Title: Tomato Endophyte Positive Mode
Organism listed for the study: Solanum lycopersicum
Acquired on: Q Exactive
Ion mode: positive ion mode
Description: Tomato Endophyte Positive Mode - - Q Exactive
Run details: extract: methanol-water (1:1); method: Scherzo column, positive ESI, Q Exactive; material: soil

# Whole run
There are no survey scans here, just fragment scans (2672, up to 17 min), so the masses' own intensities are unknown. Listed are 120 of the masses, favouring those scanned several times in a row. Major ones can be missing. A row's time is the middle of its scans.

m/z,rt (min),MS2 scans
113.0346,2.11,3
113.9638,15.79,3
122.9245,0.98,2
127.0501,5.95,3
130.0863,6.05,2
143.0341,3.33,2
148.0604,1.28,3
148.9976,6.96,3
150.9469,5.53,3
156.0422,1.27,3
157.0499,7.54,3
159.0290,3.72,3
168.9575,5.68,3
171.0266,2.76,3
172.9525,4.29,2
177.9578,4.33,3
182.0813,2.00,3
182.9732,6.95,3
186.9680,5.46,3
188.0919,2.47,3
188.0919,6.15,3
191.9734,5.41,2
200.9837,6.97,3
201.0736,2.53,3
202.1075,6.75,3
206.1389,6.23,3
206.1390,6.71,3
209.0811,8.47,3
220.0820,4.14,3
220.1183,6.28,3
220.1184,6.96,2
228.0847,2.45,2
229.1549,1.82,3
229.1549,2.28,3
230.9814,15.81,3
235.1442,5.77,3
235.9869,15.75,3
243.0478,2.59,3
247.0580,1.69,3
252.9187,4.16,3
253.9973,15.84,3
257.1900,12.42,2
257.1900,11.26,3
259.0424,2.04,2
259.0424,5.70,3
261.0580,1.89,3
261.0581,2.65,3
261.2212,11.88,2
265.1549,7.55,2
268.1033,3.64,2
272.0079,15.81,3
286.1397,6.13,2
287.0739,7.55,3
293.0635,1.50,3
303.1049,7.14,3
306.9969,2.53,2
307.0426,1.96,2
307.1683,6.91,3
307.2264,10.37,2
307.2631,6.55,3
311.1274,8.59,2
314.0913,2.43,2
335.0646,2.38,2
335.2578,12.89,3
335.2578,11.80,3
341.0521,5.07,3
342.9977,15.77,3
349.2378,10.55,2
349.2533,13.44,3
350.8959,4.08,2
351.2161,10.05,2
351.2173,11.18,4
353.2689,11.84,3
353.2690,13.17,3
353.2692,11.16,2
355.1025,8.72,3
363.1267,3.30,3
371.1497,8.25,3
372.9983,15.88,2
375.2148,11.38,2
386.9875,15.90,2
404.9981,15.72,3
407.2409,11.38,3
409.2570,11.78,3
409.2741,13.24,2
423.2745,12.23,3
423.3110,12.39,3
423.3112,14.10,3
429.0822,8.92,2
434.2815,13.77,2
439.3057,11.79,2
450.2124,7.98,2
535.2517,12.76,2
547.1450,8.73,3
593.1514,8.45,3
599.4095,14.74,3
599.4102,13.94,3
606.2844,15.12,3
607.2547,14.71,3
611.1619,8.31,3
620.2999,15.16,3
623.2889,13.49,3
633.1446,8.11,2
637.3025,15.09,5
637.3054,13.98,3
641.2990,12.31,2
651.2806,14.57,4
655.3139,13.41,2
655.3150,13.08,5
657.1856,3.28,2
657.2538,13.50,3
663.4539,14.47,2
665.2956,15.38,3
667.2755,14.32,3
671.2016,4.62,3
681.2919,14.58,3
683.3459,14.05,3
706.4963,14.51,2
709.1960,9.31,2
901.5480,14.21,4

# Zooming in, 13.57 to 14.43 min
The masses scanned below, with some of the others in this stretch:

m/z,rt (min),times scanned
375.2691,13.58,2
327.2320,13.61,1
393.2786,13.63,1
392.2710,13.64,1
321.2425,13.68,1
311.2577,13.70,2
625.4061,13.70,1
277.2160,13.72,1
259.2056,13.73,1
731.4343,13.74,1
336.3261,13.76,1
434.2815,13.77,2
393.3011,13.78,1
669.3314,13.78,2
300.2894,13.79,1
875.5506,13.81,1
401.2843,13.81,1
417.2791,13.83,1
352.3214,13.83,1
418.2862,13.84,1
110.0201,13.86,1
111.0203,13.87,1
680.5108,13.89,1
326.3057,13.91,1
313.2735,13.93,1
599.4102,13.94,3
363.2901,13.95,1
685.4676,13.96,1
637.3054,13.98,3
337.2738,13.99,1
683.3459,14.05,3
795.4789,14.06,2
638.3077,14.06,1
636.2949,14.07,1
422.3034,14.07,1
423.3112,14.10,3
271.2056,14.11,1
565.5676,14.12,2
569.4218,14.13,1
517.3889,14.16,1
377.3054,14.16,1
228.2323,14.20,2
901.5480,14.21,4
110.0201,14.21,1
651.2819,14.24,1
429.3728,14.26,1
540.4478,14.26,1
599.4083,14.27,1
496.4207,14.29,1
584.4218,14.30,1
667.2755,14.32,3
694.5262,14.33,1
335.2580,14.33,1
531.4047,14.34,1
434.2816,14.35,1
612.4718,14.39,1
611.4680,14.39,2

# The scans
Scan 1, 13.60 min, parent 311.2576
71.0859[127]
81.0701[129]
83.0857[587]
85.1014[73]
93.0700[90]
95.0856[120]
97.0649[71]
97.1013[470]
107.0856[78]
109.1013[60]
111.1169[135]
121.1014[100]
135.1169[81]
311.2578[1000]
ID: Ion formula C19H35O3+; adduct and structure open. (p = 1.00).
Peaks:
m/z 71.0859 C5H11+
m/z 81.0701 C6H9+
m/z 83.0857 C6H11+
m/z 85.1014 C6H13+
m/z 93.0700 C7H9+
m/z 95.0856 C7H11+
m/z 97.0649 C6H9O+
m/z 97.1013 C7H13+
m/z 107.0856 C8H11+
m/z 109.1013 C8H13+
m/z 111.1169 C8H15+
m/z 121.1014 C9H13+
m/z 135.1169 C10H15+
m/z 311.2578 precursor

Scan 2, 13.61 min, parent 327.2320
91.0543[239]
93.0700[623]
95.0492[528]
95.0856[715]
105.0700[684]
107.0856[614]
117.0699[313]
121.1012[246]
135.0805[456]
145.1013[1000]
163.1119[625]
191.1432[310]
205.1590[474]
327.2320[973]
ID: Ion C22H31O2+, likely [M+H]+ of C22H30O2; structure open. (p = 0.76).
Peaks:
m/z 91.0543 C7H7+
m/z 93.0700 C7H9+
m/z 95.0492 C6H7O+
m/z 95.0856 C7H11+
m/z 105.0700 C8H9+
m/z 107.0856 C8H11+
m/z 117.0699 C9H9+
m/z 121.1012 C9H13+
m/z 135.0805 C9H11O+
m/z 145.1013 C11H13+
m/z 163.1119 C11H15O+
m/z 191.1432 C13H19O+
m/z 205.1590 C14H21O+
m/z 327.2320 precursor

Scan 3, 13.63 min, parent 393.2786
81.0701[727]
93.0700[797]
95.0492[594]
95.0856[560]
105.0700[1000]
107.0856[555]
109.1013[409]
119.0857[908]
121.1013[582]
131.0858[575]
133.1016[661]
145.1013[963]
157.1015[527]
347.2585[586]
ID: Ion C27H37O2+, likely [M+H]+ of C27H36O2; structure open. (p = 0.74). Class: Prenol lipids.
Peaks:
m/z 81.0701 C6H9+
m/z 93.0700 C7H9+
m/z 95.0492 C6H7O+
m/z 95.0856 C7H11+
m/z 105.0700 C8H9+
m/z 107.0856 C8H11+
m/z 109.1013 C8H13+
m/z 119.0857 C9H11+
m/z 121.1013 C9H13+
m/z 131.0858 C10H11+
m/z 133.1016 C10H13+
m/z 145.1013 C11H13+
m/z 157.1015 C12H13+
Candidates for C27H36O2 [M+H]+, with the chance of each:
3-hydroxy-10'-apo-alpha-carotenal, CC(C=CC=O)=CC=CC=C(C)C=CC=C(C)C=CC1C(C)=CC(O)CC1(C)C (0.37)
other (0.63)

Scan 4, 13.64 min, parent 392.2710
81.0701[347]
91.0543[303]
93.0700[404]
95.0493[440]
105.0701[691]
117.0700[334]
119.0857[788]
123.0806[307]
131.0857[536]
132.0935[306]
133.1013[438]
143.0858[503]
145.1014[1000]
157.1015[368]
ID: Formula candidates: C25H34N3O+, score 0.18. Fragments with one fitting formula: 157.1015 C12H13+, 145.1014 C11H13+, 143.0858 C11H11+, 133.1013 C10H13+, 131.0857 C10H11+, 123.0806 C8H11O+, 119.0857 C9H11+, 117.0700 C9H9+, 105.0701 C8H9+, 95.0493 C6H7O+, 93.0700 C7H9+, 91.0543 C7H7+, 81.0701 C6H9+. Possible markers: 91.0543 (benzyl or tropylium).

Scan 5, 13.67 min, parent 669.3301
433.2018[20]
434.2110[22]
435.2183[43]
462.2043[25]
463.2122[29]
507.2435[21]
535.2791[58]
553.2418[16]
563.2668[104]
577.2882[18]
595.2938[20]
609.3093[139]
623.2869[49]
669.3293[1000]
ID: Best formula C36H41FN8O4 as [M+H]+; not identified further.
Peaks:
m/z 535.2791 C27H35N8O4+
m/z 577.2882 C35H36FN5O2+•
m/z 609.3093 C34H38FN8O2+
m/z 623.2869 C34H36FN8O3+
m/z 669.3293 precursor

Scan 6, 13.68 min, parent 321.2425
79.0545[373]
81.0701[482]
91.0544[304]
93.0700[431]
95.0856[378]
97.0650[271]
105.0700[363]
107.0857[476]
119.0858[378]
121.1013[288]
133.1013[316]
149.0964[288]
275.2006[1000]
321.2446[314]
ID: Tentatively the lipid FA 18:4;O ethyl ester (C20H32O3, [M+H]+). (p = 0.69).
Peaks:
m/z 79.0545 C6H7+
m/z 81.0701 C6H9+
m/z 91.0544 C7H7+
m/z 93.0700 C7H9+
m/z 95.0856 C7H11+
m/z 97.0650 C6H9O+
m/z 105.0700 C8H9+
m/z 107.0857 C8H11+
m/z 119.0858 C9H11+
m/z 121.1013 C9H13+
m/z 133.1013 C10H13+
m/z 149.0964 C10H13O+
m/z 275.2006 C18H27O2+
m/z 321.2446 precursor

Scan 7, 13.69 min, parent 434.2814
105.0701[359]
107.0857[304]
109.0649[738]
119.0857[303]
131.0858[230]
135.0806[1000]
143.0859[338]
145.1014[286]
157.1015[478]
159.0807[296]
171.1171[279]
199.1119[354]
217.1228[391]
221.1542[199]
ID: Formula candidates: C27H36N3O2+, score 0.17; C25H41NO3P+, score 0.12. Fragments with one fitting formula: 171.1171 C13H15+, 157.1015 C12H13+, 145.1014 C11H13+, 143.0859 C11H11+, 135.0806 C9H11O+, 131.0858 C10H11+, 119.0857 C9H11+, 109.0649 C7H9O+, 107.0857 C8H11+, 105.0701 C8H9+.

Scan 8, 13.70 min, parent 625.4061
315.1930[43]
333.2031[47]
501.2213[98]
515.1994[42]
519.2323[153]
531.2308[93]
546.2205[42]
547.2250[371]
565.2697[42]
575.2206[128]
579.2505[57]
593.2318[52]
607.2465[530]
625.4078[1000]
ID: Best ion formula, uncertain: C36H58NaO7+. Another ion of the same compound would help confirm this.

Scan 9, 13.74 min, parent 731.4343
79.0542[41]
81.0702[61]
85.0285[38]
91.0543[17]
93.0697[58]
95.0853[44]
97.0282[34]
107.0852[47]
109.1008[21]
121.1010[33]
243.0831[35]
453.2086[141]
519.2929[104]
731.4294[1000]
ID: Formula candidates: C36H63N2O13+, score 0.13; C39H64NaO11+, score 0.09. Fragments with one fitting formula: 121.1010 C9H13+, 109.1008 C8H13+, 107.0852 C8H11+, 95.0853 C7H11+, 93.0697 C7H9+, 91.0543 C7H7+, 85.0285 C4H5O2+, 81.0702 C6H9+, 79.0542 C6H7+.

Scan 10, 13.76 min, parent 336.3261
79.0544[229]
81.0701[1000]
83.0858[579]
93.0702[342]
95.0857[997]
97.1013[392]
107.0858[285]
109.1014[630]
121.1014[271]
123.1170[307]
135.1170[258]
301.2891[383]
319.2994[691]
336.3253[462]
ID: Ion C22H42NO+, likely [M+H]+ of C22H41NO; structure open. (p = 0.95).
Peaks:
m/z 79.0544 C6H7+
m/z 81.0701 C6H9+
m/z 83.0858 C6H11+
m/z 93.0702 C7H9+
m/z 95.0857 C7H11+
m/z 97.1013 C7H13+
m/z 107.0858 C8H11+
m/z 109.1014 C8H13+
m/z 121.1014 C9H13+
m/z 123.1170 C9H15+
m/z 135.1170 C10H15+
m/z 301.2891 C22H37+
m/z 319.2994 C22H39O+
m/z 336.3253 precursor

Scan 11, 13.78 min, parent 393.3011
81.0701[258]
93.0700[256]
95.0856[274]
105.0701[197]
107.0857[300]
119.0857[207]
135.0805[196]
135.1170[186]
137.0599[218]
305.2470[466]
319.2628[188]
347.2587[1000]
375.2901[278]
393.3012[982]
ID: Best ion formula, uncertain: C24H41O4+. (p = 0.86).
Peaks:
m/z 81.0701 C6H9+
m/z 93.0700 C7H9+
m/z 95.0856 C7H11+
m/z 105.0701 C8H9+
m/z 107.0857 C8H11+
m/z 119.0857 C9H11+
m/z 135.0805 C9H11O+
m/z 135.1170 C10H15+
m/z 137.0599 C8H9O2+
m/z 305.2470 C20H33O2+
m/z 319.2628 C21H35O2+
m/z 347.2587 C22H35O3+
m/z 375.2901 C24H39O3+
m/z 393.3012 precursor

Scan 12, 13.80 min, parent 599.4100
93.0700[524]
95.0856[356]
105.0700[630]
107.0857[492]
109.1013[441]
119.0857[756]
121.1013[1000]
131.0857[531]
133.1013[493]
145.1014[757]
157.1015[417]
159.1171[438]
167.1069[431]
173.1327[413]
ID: Ion formula C40H55O4+; adduct and structure open. (p = 0.94).
Peaks:
m/z 93.0700 C7H9+
m/z 95.0856 C7H11+
m/z 105.0700 C8H9+
m/z 107.0857 C8H11+
m/z 109.1013 C8H13+
m/z 119.0857 C9H11+
m/z 121.1013 C9H13+
m/z 131.0857 C10H11+
m/z 133.1013 C10H13+
m/z 145.1014 C11H13+
m/z 157.1015 C12H13+
m/z 159.1171 C12H15+
m/z 167.1069 C10H15O2+
m/z 173.1327 C13H17+

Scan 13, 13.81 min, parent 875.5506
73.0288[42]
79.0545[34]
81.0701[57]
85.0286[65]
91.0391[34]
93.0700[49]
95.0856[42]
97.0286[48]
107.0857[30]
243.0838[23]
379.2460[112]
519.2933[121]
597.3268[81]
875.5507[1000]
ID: Ion C47H80NaO13+, likely [M+Na]+ of C47H80O13; structure open. (p = 0.74).
Peaks:
m/z 73.0288 C3H5O2+
m/z 79.0545 C6H7+
m/z 81.0701 C6H9+
m/z 85.0286 C4H5O2+
m/z 91.0391 C3H7O3+
m/z 93.0700 C7H9+
m/z 95.0856 C7H11+
m/z 97.0286 C5H5O2+
m/z 107.0857 C8H11+
m/z 243.0838 C9H16NaO6+
m/z 379.2460 C20H36NaO5+
m/z 519.2933 C27H44NaO8+
m/z 875.5507 precursor

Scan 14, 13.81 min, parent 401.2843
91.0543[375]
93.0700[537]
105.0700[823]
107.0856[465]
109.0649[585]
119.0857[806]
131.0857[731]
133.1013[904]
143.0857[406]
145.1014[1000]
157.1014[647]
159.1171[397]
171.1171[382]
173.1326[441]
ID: Formula candidates: C29H37O+, score 0.87. Assuming C29H37O+: fragment formulas: 173.1326 C13H17+, 171.1171 C13H15+, 159.1171 C12H15+, 157.1014 C12H13+, 145.1014 C11H13+, 143.0857 C11H11+, 133.1013 C10H13+, 131.0857 C10H11+, 119.0857 C9H11+, 109.0649 C7H9O+, 107.0856 C8H11+, 105.0700 C8H9+, 93.0700 C7H9+, 91.0543 C7H7+.

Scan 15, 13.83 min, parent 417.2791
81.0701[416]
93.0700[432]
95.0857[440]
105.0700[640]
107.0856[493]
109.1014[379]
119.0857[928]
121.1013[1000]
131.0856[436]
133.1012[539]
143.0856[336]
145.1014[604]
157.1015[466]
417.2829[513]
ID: Formula candidates: C29H37O2+, score 0.86. Assuming C29H37O2+: peaks explained: 157.1015 C12H13+, 145.1014 C11H13+, 143.0856 C11H11+, 133.1012 C10H13+, 131.0856 C10H11+, 121.1013 C9H13+, 119.0857 C9H11+, 109.1014 C8H13+, 107.0856 C8H11+, 105.0700 C8H9+, 95.0857 C7H11+, 93.0700 C7H9+, 81.0701 C6H9+.

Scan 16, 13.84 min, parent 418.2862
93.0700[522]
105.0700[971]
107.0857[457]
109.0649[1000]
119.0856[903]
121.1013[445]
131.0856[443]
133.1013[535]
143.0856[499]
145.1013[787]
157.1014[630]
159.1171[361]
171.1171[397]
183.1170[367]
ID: Formula candidates: C27H36N3O+, score 0.40. Fragments with one fitting formula: 171.1171 C13H15+, 159.1171 C12H15+, 157.1014 C12H13+, 145.1013 C11H13+, 143.0856 C11H11+, 133.1013 C10H13+, 131.0856 C10H11+, 121.1013 C9H13+, 119.0856 C9H11+, 109.0649 C7H9O+, 107.0857 C8H11+, 105.0700 C8H9+, 93.0700 C7H9+.

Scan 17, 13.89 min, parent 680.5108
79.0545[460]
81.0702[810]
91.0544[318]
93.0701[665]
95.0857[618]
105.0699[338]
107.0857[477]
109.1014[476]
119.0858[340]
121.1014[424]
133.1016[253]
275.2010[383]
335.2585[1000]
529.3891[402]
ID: Best ion formula, uncertain: C39H70NO8+.
Peaks:
m/z 79.0545 C6H7+
m/z 81.0702 C6H9+
m/z 91.0544 C7H7+
m/z 93.0701 C7H9+
m/z 95.0857 C7H11+
m/z 105.0699 C8H9+
m/z 107.0857 C8H11+
m/z 109.1014 C8H13+
m/z 119.0858 C9H11+
m/z 121.1014 C9H13+
m/z 133.1016 C10H13+
m/z 275.2010 C18H27O2+
m/z 335.2585 C21H35O3+

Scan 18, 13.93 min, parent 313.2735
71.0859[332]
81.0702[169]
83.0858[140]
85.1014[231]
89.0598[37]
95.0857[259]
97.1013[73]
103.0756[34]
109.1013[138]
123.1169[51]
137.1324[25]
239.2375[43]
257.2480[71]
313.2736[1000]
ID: Probably MG 16:0, C19H38O4, as [M+H-H2O]+. (p = 0.89).
Peaks:
m/z 71.0859 C5H11+
m/z 81.0702 C6H9+
m/z 83.0858 C6H11+
m/z 85.1014 C6H13+
m/z 95.0857 C7H11+
m/z 97.1013 C7H13+
m/z 103.0756 C5H11O2+
m/z 109.1013 C8H13+
m/z 123.1169 C9H15+
m/z 137.1324 C10H17+
m/z 239.2375 C16H31O+
m/z 257.2480 C16H33O2+
m/z 313.2736 precursor

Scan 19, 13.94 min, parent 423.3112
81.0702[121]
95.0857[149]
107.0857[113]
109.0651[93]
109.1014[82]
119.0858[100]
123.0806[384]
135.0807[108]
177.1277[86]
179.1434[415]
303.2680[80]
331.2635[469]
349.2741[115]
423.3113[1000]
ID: Ion formula C25H43O5+; adduct and structure open. (p = 0.97).
Peaks:
m/z 81.0702 C6H9+
m/z 95.0857 C7H11+
m/z 107.0857 C8H11+
m/z 109.0651 C7H9O+
m/z 109.1014 C8H13+
m/z 119.0858 C9H11+
m/z 123.0806 C8H11O+
m/z 135.0807 C9H11O+
m/z 177.1277 C12H17O+
m/z 179.1434 C12H19O+
m/z 303.2680 C21H35O+
m/z 331.2635 C22H35O2+
m/z 349.2741 C22H37O3+
m/z 423.3113 precursor

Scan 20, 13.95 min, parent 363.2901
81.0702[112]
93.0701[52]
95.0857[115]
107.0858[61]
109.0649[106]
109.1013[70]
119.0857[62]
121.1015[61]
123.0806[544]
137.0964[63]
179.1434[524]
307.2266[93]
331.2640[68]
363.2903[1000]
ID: Ion C23H39O3+, likely [M+H]+ of C23H38O3; structure open. (p = 0.90). Class: Fatty Acyls.
Peaks:
m/z 81.0702 C6H9+
m/z 93.0701 C7H9+
m/z 95.0857 C7H11+
m/z 107.0858 C8H11+
m/z 109.0649 C7H9O+
m/z 109.1013 C8H13+
m/z 119.0857 C9H11+
m/z 121.1015 C9H13+
m/z 123.0806 C8H11O+
m/z 137.0964 C9H13O+
m/z 179.1434 C12H19O+
m/z 307.2266 C19H31O3+
m/z 331.2640 C22H35O2+
m/z 363.2903 precursor
Candidates for C23H38O3 [M+H]+, with the chance of each:
methyl 11-(3,4-dimethyl-5-pentylfuran-2-yl)undec-10-enoate, CCCCCc1oc(C=CCCCCCCCCC(=O)OC)c(C)c1C (0.56)
other (0.44)

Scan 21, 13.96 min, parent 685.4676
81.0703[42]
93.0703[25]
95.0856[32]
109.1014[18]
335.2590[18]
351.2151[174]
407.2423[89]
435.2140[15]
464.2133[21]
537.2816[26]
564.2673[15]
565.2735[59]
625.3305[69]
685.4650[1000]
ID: Fragments with one fitting formula: 109.1014 C8H13+, 95.0856 C7H11+, 93.0703 C7H9+, 81.0703 C6H9+.

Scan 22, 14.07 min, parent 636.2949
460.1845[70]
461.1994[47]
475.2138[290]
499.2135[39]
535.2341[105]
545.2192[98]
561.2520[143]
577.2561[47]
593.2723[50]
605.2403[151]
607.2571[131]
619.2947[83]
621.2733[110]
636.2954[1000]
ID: Unassigned.

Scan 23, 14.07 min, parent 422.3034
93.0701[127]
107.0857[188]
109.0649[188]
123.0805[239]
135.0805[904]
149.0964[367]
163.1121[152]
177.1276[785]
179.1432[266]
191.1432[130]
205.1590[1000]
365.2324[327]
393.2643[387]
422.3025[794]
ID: Formula candidates: C21H45NO5P+, score 0.14. Fragments with one fitting formula: 163.1121 C11H15O+, 149.0964 C10H13O+, 135.0805 C9H11O+, 123.0805 C8H11O+, 109.0649 C7H9O+, 107.0857 C8H11+, 93.0701 C7H9+.

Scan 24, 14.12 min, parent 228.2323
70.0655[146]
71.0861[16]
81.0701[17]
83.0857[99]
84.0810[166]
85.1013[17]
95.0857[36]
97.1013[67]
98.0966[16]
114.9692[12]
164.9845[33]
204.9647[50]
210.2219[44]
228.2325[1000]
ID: Ion C14H30NO+, likely [M+H]+ of C14H29NO; structure open. (p = 0.96).
Peaks:
m/z 70.0655 C4H8N+
m/z 71.0861 C5H11+
m/z 81.0701 C6H9+
m/z 83.0857 C6H11+
m/z 84.0810 C5H10N+
m/z 85.1013 C6H13+
m/z 95.0857 C7H11+
m/z 97.1013 C7H13+
m/z 98.0966 C6H12N+
m/z 210.2219 C14H28N+
m/z 228.2325 precursor
Candidates for C14H29NO [M+H]+, with the chance of each:
N-tetradecylidenehydroxylamine, CCCCCCCCCCCCCC=NO (0.15)
other (0.85)

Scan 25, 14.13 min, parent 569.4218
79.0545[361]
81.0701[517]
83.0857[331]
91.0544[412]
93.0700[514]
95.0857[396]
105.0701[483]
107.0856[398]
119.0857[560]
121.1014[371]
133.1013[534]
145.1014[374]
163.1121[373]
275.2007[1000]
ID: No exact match. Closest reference: alisol A 24-acetate, CC(=O)OC(C(O)CC(C)C1=C2CC(O)C3C4(C)CCC(=O)C(C)(C)C4CCC3(C)C2(C)CC1)C(C)(C)O ([M+H-H2O]+ 515.3731), shifted by +54.0470 (+C4H6). That gives C36H57O5+. Treat the relationship as a lead only.
Peaks:
m/z 79.0545 C6H7+
m/z 81.0701 C6H9+
m/z 91.0544 C7H7+
m/z 93.0700 C7H9+
m/z 95.0857 C7H11+
m/z 105.0701 C8H9+
m/z 107.0856 C8H11+
m/z 119.0857 C9H11+
m/z 121.1014 C9H13+
m/z 133.1013 C10H13+
m/z 145.1014 C11H13+
m/z 163.1121 C11H15O+

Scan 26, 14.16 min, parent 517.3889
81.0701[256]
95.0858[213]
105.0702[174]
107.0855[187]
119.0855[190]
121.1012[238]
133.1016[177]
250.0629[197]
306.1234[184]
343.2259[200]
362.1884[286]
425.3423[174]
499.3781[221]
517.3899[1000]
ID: Best ion formula, uncertain: C32H53O5+. (p = 0.83).
Peaks:
m/z 81.0701 C6H9+
m/z 95.0858 C7H11+
m/z 105.0702 C8H9+
m/z 107.0855 C8H11+
m/z 119.0855 C9H11+
m/z 121.1012 C9H13+
m/z 133.1016 C10H13+
m/z 343.2259 C22H31O3+
m/z 425.3423 C29H45O2+
m/z 499.3781 C32H51O4+
m/z 517.3899 precursor

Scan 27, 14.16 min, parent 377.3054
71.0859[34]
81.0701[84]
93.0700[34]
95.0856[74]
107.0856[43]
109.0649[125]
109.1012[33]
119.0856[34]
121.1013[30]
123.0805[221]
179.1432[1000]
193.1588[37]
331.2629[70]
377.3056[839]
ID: Ion formula C24H41O3+; adduct and structure open. (p = 0.99).
Peaks:
m/z 81.0701 C6H9+
m/z 95.0856 C7H11+
m/z 107.0856 C8H11+
m/z 109.0649 C7H9O+
m/z 123.0805 C8H11O+
m/z 179.1432 C12H19O+
m/z 331.2629 C22H35O2+
m/z 377.3056 precursor

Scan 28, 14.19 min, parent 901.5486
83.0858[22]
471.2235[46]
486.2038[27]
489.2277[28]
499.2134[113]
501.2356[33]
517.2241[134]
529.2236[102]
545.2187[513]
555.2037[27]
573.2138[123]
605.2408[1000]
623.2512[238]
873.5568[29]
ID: Ion C55H73N4O7+, likely [M+H]+ of C55H72N4O7; structure open. (p = 0.86).
Peaks:
m/z 471.2235 C24H31N4O6+
m/z 545.2187 C33H29N4O4+
m/z 573.2138 C34H29N4O5+
m/z 605.2408 C35H33N4O6+
m/z 623.2512 C35H35N4O7+

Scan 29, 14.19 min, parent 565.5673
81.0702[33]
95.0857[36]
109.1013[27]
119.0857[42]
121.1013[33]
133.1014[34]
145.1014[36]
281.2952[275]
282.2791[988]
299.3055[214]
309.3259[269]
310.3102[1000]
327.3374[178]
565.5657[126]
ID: [M+H]+ of C36H72N2O2; probably N-[2-(hexadecanoylamino)ethyl]octadecanamide, CCCCCCCCCCCCCCCCCC(=O)NCCNC(=O)CCCCCCCCCCCCCCC or a near isomer. (p = 0.73). Class: Fatty Acyls.
Peaks:
m/z 119.0857 C9H11+
m/z 281.2952 C18H37N2+
m/z 282.2791 C18H36NO+
m/z 299.3055 C18H39N2O+
m/z 309.3259 C20H41N2+
m/z 310.3102 C20H40NO+
m/z 327.3374 C20H43N2O+
m/z 565.5657 precursor

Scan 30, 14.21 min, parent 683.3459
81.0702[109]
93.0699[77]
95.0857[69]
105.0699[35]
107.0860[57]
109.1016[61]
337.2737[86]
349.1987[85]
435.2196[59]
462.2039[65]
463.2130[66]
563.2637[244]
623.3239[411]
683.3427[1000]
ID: Precursor loses C2H4O2 to 623.3239. Fragments with one fitting formula: 109.1016 C8H13+, 107.0860 C8H11+, 105.0699 C8H9+, 95.0857 C7H11+, 93.0699 C7H9+, 81.0702 C6H9+.

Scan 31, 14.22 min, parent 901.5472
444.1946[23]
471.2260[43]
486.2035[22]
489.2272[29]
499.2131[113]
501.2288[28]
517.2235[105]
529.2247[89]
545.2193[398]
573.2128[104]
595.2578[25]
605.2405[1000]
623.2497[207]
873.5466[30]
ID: Ion C55H73N4O7+, likely [M+H]+ of C55H72N4O7; structure open. (p = 0.86).
Peaks:
m/z 545.2193 C33H29N4O4+
m/z 573.2128 C34H29N4O5+
m/z 605.2405 C35H33N4O6+
m/z 623.2497 C35H35N4O7+

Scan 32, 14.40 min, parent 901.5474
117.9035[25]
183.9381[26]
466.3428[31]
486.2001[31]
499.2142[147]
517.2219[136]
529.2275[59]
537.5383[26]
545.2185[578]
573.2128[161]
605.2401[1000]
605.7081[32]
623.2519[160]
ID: Ion C55H73N4O7+, likely [M+H]+ of C55H72N4O7; structure open. (p = 0.87).
Peaks:
m/z 545.2185 C33H29N4O4+
m/z 573.2128 C34H29N4O5+
m/z 605.2401 C35H33N4O6+
m/z 623.2519 C35H35N4O7+

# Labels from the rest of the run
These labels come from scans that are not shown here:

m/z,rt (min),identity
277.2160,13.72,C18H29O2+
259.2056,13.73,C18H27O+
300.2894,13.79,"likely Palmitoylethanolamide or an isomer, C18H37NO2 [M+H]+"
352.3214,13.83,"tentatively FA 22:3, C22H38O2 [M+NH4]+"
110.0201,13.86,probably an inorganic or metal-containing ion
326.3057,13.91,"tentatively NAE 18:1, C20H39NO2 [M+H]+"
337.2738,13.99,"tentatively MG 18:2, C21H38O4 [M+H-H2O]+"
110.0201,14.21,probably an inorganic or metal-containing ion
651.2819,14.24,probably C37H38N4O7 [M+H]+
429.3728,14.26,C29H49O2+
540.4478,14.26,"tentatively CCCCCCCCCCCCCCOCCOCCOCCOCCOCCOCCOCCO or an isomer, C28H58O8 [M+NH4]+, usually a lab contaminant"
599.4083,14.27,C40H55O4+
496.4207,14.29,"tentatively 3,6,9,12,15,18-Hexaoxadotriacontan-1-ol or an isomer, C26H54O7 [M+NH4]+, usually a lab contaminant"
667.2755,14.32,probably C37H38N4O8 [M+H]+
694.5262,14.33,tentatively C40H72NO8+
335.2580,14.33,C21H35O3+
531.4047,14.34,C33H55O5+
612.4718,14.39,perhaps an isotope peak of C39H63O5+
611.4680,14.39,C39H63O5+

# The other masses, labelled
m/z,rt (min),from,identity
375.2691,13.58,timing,probably [M+H-H2O]+ of the molecule that gives 393.2786 (C27H36O2)
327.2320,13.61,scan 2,probably C22H30O2 [M+H]+
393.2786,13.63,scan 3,probably C27H36O2 [M+H]+
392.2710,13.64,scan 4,unknown
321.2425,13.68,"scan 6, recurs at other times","tentatively FA 18:4;O ethyl ester, C20H32O3 [M+H]+ (perhaps background, or a peak's tail)"
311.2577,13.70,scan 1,C19H35O3+
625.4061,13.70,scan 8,tentatively C36H58NaO7+
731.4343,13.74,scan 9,unknown
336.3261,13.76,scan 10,probably C22H41NO [M+H]+
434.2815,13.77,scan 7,unknown
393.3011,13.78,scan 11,tentatively C24H41O4+
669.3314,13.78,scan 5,probably C36H41FN8O4 [M+H]+
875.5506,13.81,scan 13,probably C47H80O13 [M+Na]+
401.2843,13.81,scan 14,unknown
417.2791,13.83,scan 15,unknown
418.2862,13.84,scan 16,unknown
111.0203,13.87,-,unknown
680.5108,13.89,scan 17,tentatively C39H70NO8+
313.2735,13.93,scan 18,"likely MG 16:0, C19H38O4 [M+H-H2O]+"
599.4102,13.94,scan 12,C40H55O4+
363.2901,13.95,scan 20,probably C23H38O3 [M+H]+
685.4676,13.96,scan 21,unknown
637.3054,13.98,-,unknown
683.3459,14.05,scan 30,unknown
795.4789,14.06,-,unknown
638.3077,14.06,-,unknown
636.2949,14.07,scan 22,unknown
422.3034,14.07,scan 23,unknown
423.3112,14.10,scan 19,C25H43O5+
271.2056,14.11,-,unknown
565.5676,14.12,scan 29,"likely N-[2-(hexadecanoylamino)ethyl]octadecanamide or an isomer, C36H72N2O2 [M+H]+, usually a lab contaminant"
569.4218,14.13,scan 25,C36H57O5+
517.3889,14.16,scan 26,tentatively C32H53O5+
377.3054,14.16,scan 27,C24H41O3+
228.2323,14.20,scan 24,probably C14H29NO [M+H]+
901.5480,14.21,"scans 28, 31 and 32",probably C55H72N4O7 [M+H]+
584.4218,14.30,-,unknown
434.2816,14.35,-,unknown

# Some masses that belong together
- At 13.63 min, 2 masses probably come from one molecule, C27H36O2: 393.2786 [M+H]+ and 375.2691 [M+H-H2O]+.